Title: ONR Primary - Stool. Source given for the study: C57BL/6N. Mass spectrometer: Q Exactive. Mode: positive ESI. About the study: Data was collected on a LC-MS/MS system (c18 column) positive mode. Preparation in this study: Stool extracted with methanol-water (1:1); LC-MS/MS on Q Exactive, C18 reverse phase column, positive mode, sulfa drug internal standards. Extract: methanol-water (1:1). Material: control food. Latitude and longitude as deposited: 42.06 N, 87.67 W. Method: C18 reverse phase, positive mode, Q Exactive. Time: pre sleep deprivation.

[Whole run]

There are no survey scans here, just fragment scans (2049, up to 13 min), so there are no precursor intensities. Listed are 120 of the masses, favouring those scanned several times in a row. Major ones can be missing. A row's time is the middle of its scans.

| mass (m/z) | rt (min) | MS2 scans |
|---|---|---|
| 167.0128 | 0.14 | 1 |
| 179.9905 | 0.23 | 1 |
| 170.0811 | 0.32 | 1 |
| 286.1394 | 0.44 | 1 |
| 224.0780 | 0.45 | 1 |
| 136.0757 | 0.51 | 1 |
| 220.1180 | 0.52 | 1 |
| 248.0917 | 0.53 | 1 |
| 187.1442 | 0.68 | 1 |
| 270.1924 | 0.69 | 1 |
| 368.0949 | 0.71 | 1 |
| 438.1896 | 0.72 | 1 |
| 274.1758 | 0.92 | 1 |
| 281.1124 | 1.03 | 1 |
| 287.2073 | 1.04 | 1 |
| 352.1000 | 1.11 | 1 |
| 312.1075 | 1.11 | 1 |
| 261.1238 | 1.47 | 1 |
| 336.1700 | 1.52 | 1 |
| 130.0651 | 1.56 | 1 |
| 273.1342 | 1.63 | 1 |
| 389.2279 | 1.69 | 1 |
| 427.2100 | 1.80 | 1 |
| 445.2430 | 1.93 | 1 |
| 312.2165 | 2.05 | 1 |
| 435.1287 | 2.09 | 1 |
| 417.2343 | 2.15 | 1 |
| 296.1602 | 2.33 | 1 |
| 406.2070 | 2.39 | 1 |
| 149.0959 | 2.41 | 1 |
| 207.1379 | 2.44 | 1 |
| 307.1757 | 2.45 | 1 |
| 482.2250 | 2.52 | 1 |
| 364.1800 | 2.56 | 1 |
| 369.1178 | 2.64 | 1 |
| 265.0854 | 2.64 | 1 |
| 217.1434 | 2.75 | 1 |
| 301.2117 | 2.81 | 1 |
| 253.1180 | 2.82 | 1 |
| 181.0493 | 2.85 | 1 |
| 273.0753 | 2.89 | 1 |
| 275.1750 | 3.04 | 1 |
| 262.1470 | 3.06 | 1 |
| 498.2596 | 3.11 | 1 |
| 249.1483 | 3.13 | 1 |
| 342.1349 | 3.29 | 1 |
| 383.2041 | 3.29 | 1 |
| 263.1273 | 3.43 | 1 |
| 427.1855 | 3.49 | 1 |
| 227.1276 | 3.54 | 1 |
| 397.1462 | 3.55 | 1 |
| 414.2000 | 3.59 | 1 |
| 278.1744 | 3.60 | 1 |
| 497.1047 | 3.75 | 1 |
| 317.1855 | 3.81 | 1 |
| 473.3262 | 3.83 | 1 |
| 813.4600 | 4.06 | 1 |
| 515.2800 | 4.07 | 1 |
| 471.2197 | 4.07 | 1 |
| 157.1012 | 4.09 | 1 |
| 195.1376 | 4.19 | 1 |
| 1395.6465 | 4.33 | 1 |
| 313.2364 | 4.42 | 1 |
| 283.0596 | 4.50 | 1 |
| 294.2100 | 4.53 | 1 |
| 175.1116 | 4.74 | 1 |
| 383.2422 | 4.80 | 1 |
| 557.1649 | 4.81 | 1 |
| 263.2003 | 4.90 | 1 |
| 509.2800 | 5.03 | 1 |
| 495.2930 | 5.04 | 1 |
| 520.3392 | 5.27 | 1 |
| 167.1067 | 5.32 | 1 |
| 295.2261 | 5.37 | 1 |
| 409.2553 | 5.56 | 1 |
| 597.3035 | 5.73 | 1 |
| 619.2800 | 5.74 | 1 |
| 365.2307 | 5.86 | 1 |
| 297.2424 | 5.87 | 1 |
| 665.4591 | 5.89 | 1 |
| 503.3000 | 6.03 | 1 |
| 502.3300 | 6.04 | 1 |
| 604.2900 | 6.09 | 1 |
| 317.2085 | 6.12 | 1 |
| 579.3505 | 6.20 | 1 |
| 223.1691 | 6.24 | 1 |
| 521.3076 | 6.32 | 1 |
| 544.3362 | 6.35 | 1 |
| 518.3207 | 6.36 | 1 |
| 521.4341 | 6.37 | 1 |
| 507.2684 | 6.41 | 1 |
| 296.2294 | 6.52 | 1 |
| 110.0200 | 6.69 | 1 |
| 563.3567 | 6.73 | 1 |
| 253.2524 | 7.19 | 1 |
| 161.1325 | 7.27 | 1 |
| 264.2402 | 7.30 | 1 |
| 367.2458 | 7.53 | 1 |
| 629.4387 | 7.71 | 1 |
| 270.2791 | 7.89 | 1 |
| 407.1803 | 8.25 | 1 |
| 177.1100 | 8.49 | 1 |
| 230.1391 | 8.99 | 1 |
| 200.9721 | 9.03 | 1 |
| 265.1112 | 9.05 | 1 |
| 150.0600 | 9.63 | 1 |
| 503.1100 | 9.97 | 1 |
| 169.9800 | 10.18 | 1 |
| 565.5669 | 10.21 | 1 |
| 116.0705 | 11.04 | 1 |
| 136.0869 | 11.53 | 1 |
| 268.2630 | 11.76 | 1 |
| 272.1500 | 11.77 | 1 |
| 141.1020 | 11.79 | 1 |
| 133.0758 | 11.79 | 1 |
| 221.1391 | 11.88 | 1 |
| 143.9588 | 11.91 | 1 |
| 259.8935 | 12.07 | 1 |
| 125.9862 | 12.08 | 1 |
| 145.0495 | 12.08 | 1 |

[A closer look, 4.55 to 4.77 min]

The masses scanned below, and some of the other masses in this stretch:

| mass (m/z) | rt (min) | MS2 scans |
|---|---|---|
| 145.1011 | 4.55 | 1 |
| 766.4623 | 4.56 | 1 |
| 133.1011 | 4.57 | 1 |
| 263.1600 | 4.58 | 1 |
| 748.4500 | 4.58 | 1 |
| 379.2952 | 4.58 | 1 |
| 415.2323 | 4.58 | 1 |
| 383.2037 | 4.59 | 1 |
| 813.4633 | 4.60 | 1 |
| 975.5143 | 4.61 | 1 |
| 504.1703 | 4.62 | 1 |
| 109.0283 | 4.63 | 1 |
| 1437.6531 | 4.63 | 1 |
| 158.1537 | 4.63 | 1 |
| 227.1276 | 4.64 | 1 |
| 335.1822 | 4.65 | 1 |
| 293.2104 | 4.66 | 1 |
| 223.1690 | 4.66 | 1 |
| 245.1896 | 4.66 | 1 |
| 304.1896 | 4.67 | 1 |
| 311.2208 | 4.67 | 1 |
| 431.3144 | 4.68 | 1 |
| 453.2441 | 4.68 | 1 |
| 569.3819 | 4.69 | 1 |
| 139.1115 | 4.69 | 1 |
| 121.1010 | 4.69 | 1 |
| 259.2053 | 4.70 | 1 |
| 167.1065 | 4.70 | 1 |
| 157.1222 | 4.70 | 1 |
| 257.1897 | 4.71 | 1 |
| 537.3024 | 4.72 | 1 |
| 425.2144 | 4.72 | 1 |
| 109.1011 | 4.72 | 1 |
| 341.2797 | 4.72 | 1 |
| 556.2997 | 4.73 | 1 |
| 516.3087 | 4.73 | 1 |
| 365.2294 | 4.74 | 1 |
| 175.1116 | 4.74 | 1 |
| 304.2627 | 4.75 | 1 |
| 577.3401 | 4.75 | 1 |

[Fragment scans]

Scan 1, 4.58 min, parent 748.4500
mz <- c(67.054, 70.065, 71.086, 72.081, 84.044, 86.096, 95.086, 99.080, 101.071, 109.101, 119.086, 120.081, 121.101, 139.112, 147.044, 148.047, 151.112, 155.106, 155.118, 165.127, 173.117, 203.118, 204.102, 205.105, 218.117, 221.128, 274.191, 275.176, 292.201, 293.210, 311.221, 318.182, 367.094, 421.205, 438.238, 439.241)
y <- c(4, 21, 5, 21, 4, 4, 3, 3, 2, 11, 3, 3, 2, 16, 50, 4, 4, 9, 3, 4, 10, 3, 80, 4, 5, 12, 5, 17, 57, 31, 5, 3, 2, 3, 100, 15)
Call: Small ions: 139.112 C9H15O+, 109.101 C8H13+, 72.081 C4H10N+, 71.086 C5H11+, 70.065 C4H8N+. Often a marker: 70.065 (proline immonium); isomers are possible.

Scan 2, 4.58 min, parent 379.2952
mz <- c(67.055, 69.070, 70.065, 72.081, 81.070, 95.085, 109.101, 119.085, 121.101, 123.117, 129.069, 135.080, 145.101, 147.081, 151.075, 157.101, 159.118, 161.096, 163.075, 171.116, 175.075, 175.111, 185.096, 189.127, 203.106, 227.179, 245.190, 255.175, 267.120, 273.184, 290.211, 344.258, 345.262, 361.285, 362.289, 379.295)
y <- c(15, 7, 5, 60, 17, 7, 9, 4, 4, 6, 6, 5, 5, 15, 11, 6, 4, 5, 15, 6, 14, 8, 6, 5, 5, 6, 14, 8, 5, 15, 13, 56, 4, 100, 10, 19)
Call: Ion C22H39N2O3+, likely [M+H]+ of C22H38N2O3; structure open. Confidence 0.89.
Peak assignments:
- 67.055: C5H7+
- 69.070: C5H9+
- 70.065: C4H8N+
- 72.081: C4H10N+
- 81.070: C6H9+
- 95.085: C7H11+
- 109.101: C8H13+
- 119.085: C9H11+
- 121.101: C9H13+
- 123.117: C9H15+
- 129.069: C10H9+
- 135.080: C9H11O+
- 145.101: C11H13+
- 147.081: C10H11O+
- 151.075: C9H11O2+
- 157.101: C12H13+
- 159.118: C12H15+
- 161.096: C11H13O+
- 163.075: C10H11O2+
- 171.116: C13H15+
- 175.075: C11H11O2+
- 175.111: C12H15O+
- 185.096: C13H13O+
- 189.127: C13H17O+
- 203.106: C13H15O2+
- 245.190: C17H25O+
- 290.211: C18H28NO2+ (C4H11NO lost)
- 344.258: C22H34NO2+ (H2O + NH3 lost)
- 361.285: C22H37N2O2+ (H2O lost)
- 379.295: C22H39N2O3+ (precursor)

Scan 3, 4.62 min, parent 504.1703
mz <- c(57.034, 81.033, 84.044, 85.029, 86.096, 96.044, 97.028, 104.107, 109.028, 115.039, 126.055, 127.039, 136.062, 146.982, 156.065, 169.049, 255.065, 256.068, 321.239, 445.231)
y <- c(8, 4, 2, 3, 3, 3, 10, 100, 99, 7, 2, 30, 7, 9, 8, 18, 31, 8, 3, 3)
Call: Best ion formula, uncertain: C21H30NO13+. Confidence 0.72.
Peak assignments:
- 57.034: C3H5O+
- 97.028: C5H5O2+
- 104.107: C5H14NO+
- 109.028: C6H5O2+
- 115.039: C5H7O3+
- 127.039: C6H7O3+
- 156.065: C7H10NO3+
- 169.049: C8H9O4+
- 255.065: C15H11O4+

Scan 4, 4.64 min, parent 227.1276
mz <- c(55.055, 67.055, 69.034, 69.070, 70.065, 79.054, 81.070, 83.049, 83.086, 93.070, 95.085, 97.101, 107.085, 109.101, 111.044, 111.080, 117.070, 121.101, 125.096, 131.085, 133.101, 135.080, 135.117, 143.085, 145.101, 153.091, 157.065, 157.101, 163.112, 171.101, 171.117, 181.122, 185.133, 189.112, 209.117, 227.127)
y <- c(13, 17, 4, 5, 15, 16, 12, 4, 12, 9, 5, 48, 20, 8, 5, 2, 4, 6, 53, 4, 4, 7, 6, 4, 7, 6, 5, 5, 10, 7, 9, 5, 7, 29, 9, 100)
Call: Formula only (level 4): ion C12H19O4+; adduct uncertain.
Peak assignments:
- 55.055: C4H7+
- 67.055: C5H7+
- 69.034: C4H5O+
- 69.070: C5H9+
- 79.054: C6H7+
- 81.070: C6H9+
- 83.049: C5H7O+
- 83.086: C6H11+
- 93.070: C7H9+
- 95.085: C7H11+
- 97.101: C7H13+
- 107.085: C8H11+
- 109.101: C8H13+
- 111.044: C6H7O2+
- 111.080: C7H11O+
- 117.070: C9H9+
- 121.101: C9H13+
- 125.096: C8H13O+
- 131.085: C10H11+
- 133.101: C10H13+ (C2H6O4 lost)
- 135.080: C9H11O+ (C3H8O3 lost)
- 135.117: C10H15+ (C2H4O4 lost)
- 143.085: C11H11+
- 145.101: C11H13+
- 153.091: C9H13O2+ (C3H6O2 lost)
- 157.065: C11H9O+
- 163.112: C11H15O+ (CH2O2 + H2O lost)
- 171.101: C9H15O3+ (C3H4O lost)
- 181.122: C11H17O2+ (CH2O2 lost)
- 189.112: C9H17O4+ (C3H2 lost)
- 209.117: C12H17O3+ (H2O lost)
- 227.127: C12H19O4+ (precursor)

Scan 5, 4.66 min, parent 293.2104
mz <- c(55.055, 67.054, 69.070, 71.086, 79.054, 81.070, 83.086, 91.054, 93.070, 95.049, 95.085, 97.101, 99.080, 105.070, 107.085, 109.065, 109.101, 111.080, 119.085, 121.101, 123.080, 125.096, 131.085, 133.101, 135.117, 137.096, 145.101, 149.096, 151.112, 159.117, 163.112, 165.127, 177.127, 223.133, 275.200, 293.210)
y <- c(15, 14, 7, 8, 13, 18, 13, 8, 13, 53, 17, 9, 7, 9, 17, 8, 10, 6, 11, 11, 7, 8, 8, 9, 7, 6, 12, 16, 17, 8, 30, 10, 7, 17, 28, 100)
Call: The ion is C18H29O3+. Confidence 1.00.
Peak assignments:
- 55.055: C4H7+
- 67.054: C5H7+
- 69.070: C5H9+
- 71.086: C5H11+
- 79.054: C6H7+
- 81.070: C6H9+
- 83.086: C6H11+
- 91.054: C7H7+
- 93.070: C7H9+
- 95.049: C6H7O+
- 95.085: C7H11+
- 97.101: C7H13+
- 99.080: C6H11O+
- 105.070: C8H9+
- 107.085: C8H11+
- 109.065: C7H9O+
- 109.101: C8H13+
- 111.080: C7H11O+
- 119.085: C9H11+
- 121.101: C9H13+
- 123.080: C8H11O+
- 125.096: C8H13O+
- 131.085: C10H11+
- 133.101: C10H13+
- 135.117: C10H15+
- 137.096: C9H13O+
- 145.101: C11H13+
- 149.096: C10H13O+
- 151.112: C10H15O+
- 159.117: C12H15+
- 163.112: C11H15O+
- 165.127: C11H17O+
- 177.127: C12H17O+
- 223.133: C13H19O3+ (C5H10 lost)
- 275.200: C18H27O2+ (H2O lost)
- 293.210: C18H29O3+ (precursor)

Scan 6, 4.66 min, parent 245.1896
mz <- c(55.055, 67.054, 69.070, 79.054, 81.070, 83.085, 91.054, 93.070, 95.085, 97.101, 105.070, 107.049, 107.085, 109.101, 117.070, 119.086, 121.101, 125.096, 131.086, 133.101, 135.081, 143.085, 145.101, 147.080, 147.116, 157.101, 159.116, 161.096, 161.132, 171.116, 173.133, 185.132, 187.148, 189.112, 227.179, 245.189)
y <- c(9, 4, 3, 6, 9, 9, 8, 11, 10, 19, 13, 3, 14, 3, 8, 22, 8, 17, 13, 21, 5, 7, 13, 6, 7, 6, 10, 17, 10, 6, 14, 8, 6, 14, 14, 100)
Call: The ion is C17H25O+. Confidence 1.00.
Peak assignments:
- 55.055: C4H7+
- 67.054: C5H7+
- 69.070: C5H9+
- 79.054: C6H7+
- 81.070: C6H9+
- 83.085: C6H11+
- 91.054: C7H7+
- 93.070: C7H9+
- 95.085: C7H11+
- 97.101: C7H13+
- 105.070: C8H9+
- 107.049: C7H7O+
- 107.085: C8H11+
- 109.101: C8H13+
- 117.070: C9H9+
- 119.086: C9H11+
- 121.101: C9H13+
- 125.096: C8H13O+
- 131.086: C10H11+
- 133.101: C10H13+
- 135.081: C9H11O+
- 143.085: C11H11+
- 145.101: C11H13+
- 147.080: C10H11O+ (C7H14 lost)
- 147.116: C11H15+ (C6H10O lost)
- 157.101: C12H13+ (C5H12O lost)
- 159.116: C12H15+ (C5H10O lost)
- 161.096: C11H13O+ (C6H12 lost)
- 161.132: C12H17+ (C5H8O lost)
- 171.116: C13H15+ (C4H10O lost)
- 173.133: C13H17+ (C4H8O lost)
- 185.132: C14H17+ (C3H8O lost)
- 187.148: C14H19+ (C3H6O lost)
- 227.179: C17H23+ (H2O lost)
- 245.189: C17H25O+ (precursor)

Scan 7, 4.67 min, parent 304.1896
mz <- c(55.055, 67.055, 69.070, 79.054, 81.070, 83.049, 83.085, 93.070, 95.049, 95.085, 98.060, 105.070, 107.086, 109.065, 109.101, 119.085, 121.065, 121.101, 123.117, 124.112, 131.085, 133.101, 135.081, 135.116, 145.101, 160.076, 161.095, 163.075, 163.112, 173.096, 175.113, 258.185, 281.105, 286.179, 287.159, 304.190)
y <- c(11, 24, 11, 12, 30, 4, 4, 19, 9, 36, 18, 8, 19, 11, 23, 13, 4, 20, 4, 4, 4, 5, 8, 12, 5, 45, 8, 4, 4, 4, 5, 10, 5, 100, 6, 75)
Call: Best ion formula, uncertain: C18H26NO3+. Confidence 0.80.
Peak assignments:
- 55.055: C4H7+
- 67.055: C5H7+
- 69.070: C5H9+
- 79.054: C6H7+
- 81.070: C6H9+
- 83.085: C6H11+
- 93.070: C7H9+
- 95.049: C6H7O+
- 95.085: C7H11+
- 98.060: C5H8NO+
- 105.070: C8H9+
- 107.086: C8H11+
- 109.065: C7H9O+
- 109.101: C8H13+
- 119.085: C9H11+
- 121.065: C8H9O+
- 121.101: C9H13+
- 123.117: C9H15+
- 131.085: C10H11+
- 133.101: C10H13+
- 135.081: C9H11O+
- 135.116: C10H15+
- 145.101: C11H13+
- 160.076: C10H10NO+
- 161.095: C11H13O+
- 173.096: C12H13O+
- 258.185: C17H24NO+ (CH2O2 lost)
- 286.179: C18H24NO2+ (H2O lost)
- 304.190: C18H26NO3+ (precursor)

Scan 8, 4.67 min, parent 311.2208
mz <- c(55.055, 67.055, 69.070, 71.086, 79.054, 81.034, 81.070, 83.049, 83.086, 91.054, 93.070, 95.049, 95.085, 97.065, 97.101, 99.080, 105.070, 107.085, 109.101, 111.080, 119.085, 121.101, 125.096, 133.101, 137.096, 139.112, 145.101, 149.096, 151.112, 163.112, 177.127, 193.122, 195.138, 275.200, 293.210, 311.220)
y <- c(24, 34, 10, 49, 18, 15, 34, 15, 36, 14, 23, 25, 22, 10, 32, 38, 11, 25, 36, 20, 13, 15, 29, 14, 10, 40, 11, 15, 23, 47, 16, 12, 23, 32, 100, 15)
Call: The ion is C18H31O4+. Confidence 1.00.
Peak assignments:
- 55.055: C4H7+
- 67.055: C5H7+
- 69.070: C5H9+
- 71.086: C5H11+
- 79.054: C6H7+
- 81.034: C5H5O+
- 81.070: C6H9+
- 83.049: C5H7O+
- 83.086: C6H11+
- 91.054: C7H7+
- 93.070: C7H9+
- 95.049: C6H7O+
- 95.085: C7H11+
- 97.065: C6H9O+
- 97.101: C7H13+
- 99.080: C6H11O+
- 105.070: C8H9+
- 107.085: C8H11+
- 109.101: C8H13+
- 111.080: C7H11O+
- 119.085: C9H11+
- 121.101: C9H13+
- 125.096: C8H13O+
- 133.101: C10H13+
- 137.096: C9H13O+
- 139.112: C9H15O+
- 145.101: C11H13+
- 149.096: C10H13O+
- 151.112: C10H15O+
- 163.112: C11H15O+
- 177.127: C12H17O+
- 193.122: C12H17O2+
- 195.138: C12H19O2+
- 275.200: C18H27O2+ (2 H2O lost)
- 293.210: C18H29O3+ (H2O lost)
- 311.220: C18H31O4+ (precursor)

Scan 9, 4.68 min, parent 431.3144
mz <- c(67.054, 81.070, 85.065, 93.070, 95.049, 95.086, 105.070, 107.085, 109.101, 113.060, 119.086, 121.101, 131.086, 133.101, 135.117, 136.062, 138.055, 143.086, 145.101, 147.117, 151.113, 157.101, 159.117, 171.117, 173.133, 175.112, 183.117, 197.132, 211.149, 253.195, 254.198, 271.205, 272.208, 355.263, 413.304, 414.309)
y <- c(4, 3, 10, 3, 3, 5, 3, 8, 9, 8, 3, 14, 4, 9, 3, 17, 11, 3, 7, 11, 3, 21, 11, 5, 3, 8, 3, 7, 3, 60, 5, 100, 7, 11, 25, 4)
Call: The ion is C27H43O4+. Confidence 1.00. Class: Steroids and steroid derivatives.
Peak assignments:
- 67.054: C5H7+
- 85.065: C5H9O+
- 95.086: C7H11+
- 107.085: C8H11+
- 109.101: C8H13+
- 113.060: C6H9O2+
- 121.101: C9H13+
- 133.101: C10H13+
- 145.101: C11H13+
- 147.117: C11H15+
- 157.101: C12H13+
- 159.117: C12H15+
- 171.117: C13H15+
- 175.112: C12H15O+
- 197.132: C15H17+
- 253.195: C19H25+
- 271.205: C19H27O+
- 355.263: C24H35O2+ (C3H8O2 lost)
- 413.304: C27H41O3+ (H2O lost)

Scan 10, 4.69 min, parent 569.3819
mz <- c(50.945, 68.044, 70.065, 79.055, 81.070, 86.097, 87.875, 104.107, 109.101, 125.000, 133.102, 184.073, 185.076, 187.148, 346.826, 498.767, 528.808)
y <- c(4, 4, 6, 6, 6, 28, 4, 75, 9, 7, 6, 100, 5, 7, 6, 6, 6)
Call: Small ions: 133.102 C10H13+, 109.101 C8H13+, 104.107 C5H14NO+, 86.097 C5H12N+, 81.070 C6H9+, 79.055 C6H7+, 70.065 C4H8N+. Often a marker: 104.107 (choline); isomers are possible.

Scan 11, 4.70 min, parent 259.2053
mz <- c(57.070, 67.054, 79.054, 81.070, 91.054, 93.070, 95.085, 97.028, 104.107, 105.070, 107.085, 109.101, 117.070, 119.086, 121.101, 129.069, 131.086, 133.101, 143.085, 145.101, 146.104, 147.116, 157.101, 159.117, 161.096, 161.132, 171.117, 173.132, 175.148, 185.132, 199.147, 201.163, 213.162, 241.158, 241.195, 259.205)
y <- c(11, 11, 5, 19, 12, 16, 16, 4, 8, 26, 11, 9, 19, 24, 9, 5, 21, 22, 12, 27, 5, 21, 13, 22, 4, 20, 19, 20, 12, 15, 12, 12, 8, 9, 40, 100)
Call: The ion is C18H27O+. Confidence 1.00. Class: Fatty Acyls.
Peak assignments:
- 57.070: C4H9+
- 67.054: C5H7+
- 79.054: C6H7+
- 81.070: C6H9+
- 91.054: C7H7+
- 93.070: C7H9+
- 95.085: C7H11+
- 105.070: C8H9+
- 107.085: C8H11+
- 109.101: C8H13+
- 117.070: C9H9+
- 119.086: C9H11+
- 121.101: C9H13+
- 129.069: C10H9+
- 131.086: C10H11+
- 133.101: C10H13+
- 143.085: C11H11+
- 145.101: C11H13+
- 147.116: C11H15+
- 157.101: C12H13+
- 159.117: C12H15+
- 161.096: C11H13O+ (C7H14 lost)
- 161.132: C12H17+ (C6H10O lost)
- 171.117: C13H15+ (C5H12O lost)
- 173.132: C13H17+ (C5H10O lost)
- 175.148: C13H19+ (C5H8O lost)
- 185.132: C14H17+ (C4H10O lost)
- 199.147: C15H19+ (C3H8O lost)
- 201.163: C15H21+ (C3H6O lost)
- 241.195: C18H25+ (H2O lost)
- 259.205: C18H27O+ (precursor)

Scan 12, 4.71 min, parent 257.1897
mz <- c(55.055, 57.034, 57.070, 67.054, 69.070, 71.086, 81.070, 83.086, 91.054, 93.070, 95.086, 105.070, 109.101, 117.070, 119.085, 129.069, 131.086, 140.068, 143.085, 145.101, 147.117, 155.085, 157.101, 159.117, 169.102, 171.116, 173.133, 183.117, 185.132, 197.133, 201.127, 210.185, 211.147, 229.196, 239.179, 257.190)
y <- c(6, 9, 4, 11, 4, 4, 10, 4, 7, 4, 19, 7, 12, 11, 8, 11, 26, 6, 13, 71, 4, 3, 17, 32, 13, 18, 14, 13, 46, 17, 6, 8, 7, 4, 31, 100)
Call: The ion is C18H25O+. Confidence 1.00.
Peak assignments:
- 55.055: C4H7+
- 57.034: C3H5O+
- 57.070: C4H9+
- 67.054: C5H7+
- 69.070: C5H9+
- 71.086: C5H11+
- 81.070: C6H9+
- 83.086: C6H11+
- 91.054: C7H7+
- 93.070: C7H9+
- 95.086: C7H11+
- 105.070: C8H9+
- 109.101: C8H13+
- 117.070: C9H9+
- 119.085: C9H11+
- 129.069: C10H9+
- 131.086: C10H11+
- 143.085: C11H11+
- 145.101: C11H13+
- 147.117: C11H15+
- 155.085: C12H11+
- 157.101: C12H13+
- 159.117: C12H15+ (C6H10O lost)
- 169.102: C13H13+ (C5H12O lost)
- 171.116: C13H15+ (C5H10O lost)
- 173.133: C13H17+ (C5H8O lost)
- 183.117: C14H15+ (C4H10O lost)
- 185.132: C14H17+ (C4H8O lost)
- 197.133: C15H17+ (C3H8O lost)
- 201.127: C14H17O+ (C4H8 lost)
- 211.147: C16H19+ (C2H6O lost)
- 239.179: C18H23+ (H2O lost)
- 257.190: C18H25O+ (precursor)

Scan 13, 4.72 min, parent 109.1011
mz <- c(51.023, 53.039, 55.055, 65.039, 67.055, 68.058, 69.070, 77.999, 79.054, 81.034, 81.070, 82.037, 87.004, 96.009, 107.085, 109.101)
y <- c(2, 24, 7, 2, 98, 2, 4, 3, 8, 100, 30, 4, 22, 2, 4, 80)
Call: The ion is C8H13+. May be an in-source fragment. Confidence 1.00.
Peak assignments:
- 53.039: C4H5+ (C4H8 lost)
- 55.055: C4H7+ (C4H6 lost)
- 67.055: C5H7+ (C3H6 lost)
- 79.054: C6H7+ (C2H6 lost)
- 81.070: C6H9+ (C2H4 lost)
- 109.101: C8H13+ (precursor)

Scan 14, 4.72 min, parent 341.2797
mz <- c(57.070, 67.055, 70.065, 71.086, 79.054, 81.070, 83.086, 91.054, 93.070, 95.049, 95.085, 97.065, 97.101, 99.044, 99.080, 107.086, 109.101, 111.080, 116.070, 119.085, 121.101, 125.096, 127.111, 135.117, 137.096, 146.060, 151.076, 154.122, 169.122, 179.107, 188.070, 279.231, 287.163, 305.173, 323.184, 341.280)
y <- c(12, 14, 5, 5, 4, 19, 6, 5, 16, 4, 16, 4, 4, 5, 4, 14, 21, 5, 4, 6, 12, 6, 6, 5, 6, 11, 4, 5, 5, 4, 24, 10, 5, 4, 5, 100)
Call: Best ion formula, uncertain: C19H37N2O3+. This scan alone may not settle the call. Confidence 0.83.
Peak assignments:
- 57.070: C4H9+
- 67.055: C5H7+
- 70.065: C4H8N+
- 71.086: C5H11+
- 79.054: C6H7+
- 81.070: C6H9+
- 83.086: C6H11+
- 91.054: C7H7+
- 93.070: C7H9+
- 95.049: C6H7O+
- 95.085: C7H11+
- 97.065: C6H9O+
- 97.101: C7H13+
- 99.044: C5H7O2+
- 99.080: C6H11O+
- 107.086: C8H11+
- 109.101: C8H13+
- 111.080: C7H11O+
- 116.070: C5H10NO2+
- 119.085: C9H11+
- 121.101: C9H13+
- 125.096: C8H13O+
- 127.111: C8H15O+
- 135.117: C10H15+
- 137.096: C9H13O+
- 146.060: C9H8NO+
- 151.076: C9H11O2+
- 154.122: C9H16NO+
- 169.122: C10H17O2+
- 179.107: C11H15O2+
- 279.231: C18H31O2+ (CH6N2O lost)
- 341.280: C19H37N2O3+ (precursor)

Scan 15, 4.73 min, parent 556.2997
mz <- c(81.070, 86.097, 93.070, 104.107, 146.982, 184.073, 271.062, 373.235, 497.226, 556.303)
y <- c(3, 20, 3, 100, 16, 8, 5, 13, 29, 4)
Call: Ion C26H48NNaO8P+, likely [M+Na]+ of C26H48NO8P; structure open. Confidence 0.81. Class: Glycerophospholipids.
Peak assignments:
- 86.097: C5H12N+
- 104.107: C5H14NO+
- 146.982: C2H5NaO4P+
- 497.226: C23H39NaO8P+ (C3H9N lost)
- 556.303: C26H48NNaO8P+ (precursor)
Possible structures for C26H48NO8P [M+Na]+ (probability):
- CCCCCc1oc(CCCCCCC(=O)OCC(O)COP(=O)([O-])OCC[N+](C)(C)C)c(C)c1C (in silico), p=0.12
- CCCCCc1oc(CCCCCCC(=O)OC(CO)COP(=O)([O-])OCC[N+](C)(C)C)c(C)c1C (in silico), p=0.05
- none of these, p=0.83

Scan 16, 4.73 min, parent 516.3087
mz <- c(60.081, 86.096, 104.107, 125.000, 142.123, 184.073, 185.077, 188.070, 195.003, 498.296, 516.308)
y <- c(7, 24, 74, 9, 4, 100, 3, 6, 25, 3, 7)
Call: Lipid: LPC 18:4 (C26H46NO7P, [M+H]+).
Peak assignments:
- 60.081: C3H10N+
- 86.096: C5H12N+
- 104.107: C5H14NO+
- 125.000: C2H6O4P+
- 184.073: C5H15NO4P+
- 188.070: C11H10NO2+
- 516.308: C26H47NO7P+ (precursor)

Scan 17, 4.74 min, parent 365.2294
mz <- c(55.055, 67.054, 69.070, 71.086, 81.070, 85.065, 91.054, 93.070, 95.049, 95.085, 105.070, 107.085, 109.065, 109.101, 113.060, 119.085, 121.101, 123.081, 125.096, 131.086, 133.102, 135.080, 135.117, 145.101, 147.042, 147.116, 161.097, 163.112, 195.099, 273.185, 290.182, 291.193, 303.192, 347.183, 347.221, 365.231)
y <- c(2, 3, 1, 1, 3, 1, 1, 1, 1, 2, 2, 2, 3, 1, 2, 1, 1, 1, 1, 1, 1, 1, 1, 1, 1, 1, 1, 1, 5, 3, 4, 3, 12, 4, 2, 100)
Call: Best ion formula, uncertain: C21H33O5+.

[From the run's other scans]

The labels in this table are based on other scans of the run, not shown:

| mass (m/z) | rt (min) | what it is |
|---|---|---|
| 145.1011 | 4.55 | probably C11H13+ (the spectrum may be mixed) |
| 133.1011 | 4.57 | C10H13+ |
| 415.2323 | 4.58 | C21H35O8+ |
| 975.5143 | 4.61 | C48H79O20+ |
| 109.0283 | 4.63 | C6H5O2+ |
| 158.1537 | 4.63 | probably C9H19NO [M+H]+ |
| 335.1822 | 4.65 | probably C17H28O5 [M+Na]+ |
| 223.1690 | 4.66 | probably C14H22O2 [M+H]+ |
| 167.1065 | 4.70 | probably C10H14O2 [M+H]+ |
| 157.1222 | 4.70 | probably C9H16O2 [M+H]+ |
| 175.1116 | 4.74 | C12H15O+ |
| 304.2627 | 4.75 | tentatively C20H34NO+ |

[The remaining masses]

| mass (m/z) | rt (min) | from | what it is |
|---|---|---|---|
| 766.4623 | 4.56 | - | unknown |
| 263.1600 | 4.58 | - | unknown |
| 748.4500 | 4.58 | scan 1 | unknown |
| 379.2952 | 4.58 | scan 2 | probably C22H38N2O3 [M+H]+ |
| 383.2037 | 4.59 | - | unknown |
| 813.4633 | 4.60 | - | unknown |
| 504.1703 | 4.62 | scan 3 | tentatively C21H30NO13+ |
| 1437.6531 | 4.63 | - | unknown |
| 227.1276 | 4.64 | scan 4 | C12H19O4+ |
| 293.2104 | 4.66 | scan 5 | C18H29O3+ |
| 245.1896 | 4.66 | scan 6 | C17H25O+ |
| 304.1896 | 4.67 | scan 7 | tentatively C18H26NO3+ |
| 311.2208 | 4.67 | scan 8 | C18H31O4+ |
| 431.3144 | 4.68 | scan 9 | C27H43O4+ |
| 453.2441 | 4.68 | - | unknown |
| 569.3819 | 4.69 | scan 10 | unknown |
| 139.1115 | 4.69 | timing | probably [M+H-H2O]+ of the molecule that gives 157.1222 (C9H16O2) |
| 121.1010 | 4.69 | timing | probably [M+H-2H2O]+ of the molecule that gives 157.1222 (C9H16O2) |
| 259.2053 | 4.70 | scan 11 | C18H27O+ |
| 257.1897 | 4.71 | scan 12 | C18H25O+ |
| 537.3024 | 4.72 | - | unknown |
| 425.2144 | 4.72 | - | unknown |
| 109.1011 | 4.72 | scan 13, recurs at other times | C8H13+ (perhaps background, or a peak's tail) |
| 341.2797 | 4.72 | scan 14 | tentatively C19H37N2O3+ |
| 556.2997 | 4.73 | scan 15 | probably C26H48NO8P [M+Na]+ |
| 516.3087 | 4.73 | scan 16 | LPC 18:4, C26H46NO7P [M+H]+ |
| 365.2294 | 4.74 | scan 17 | tentatively C21H33O5+ |
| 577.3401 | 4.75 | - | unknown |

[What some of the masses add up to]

- At 4.70 min, 3 masses probably come from one molecule, C9H16O2: 157.1222 [M+H]+, 139.1115 [M+H-H2O]+ and 121.1010 [M+H-2H2O]+.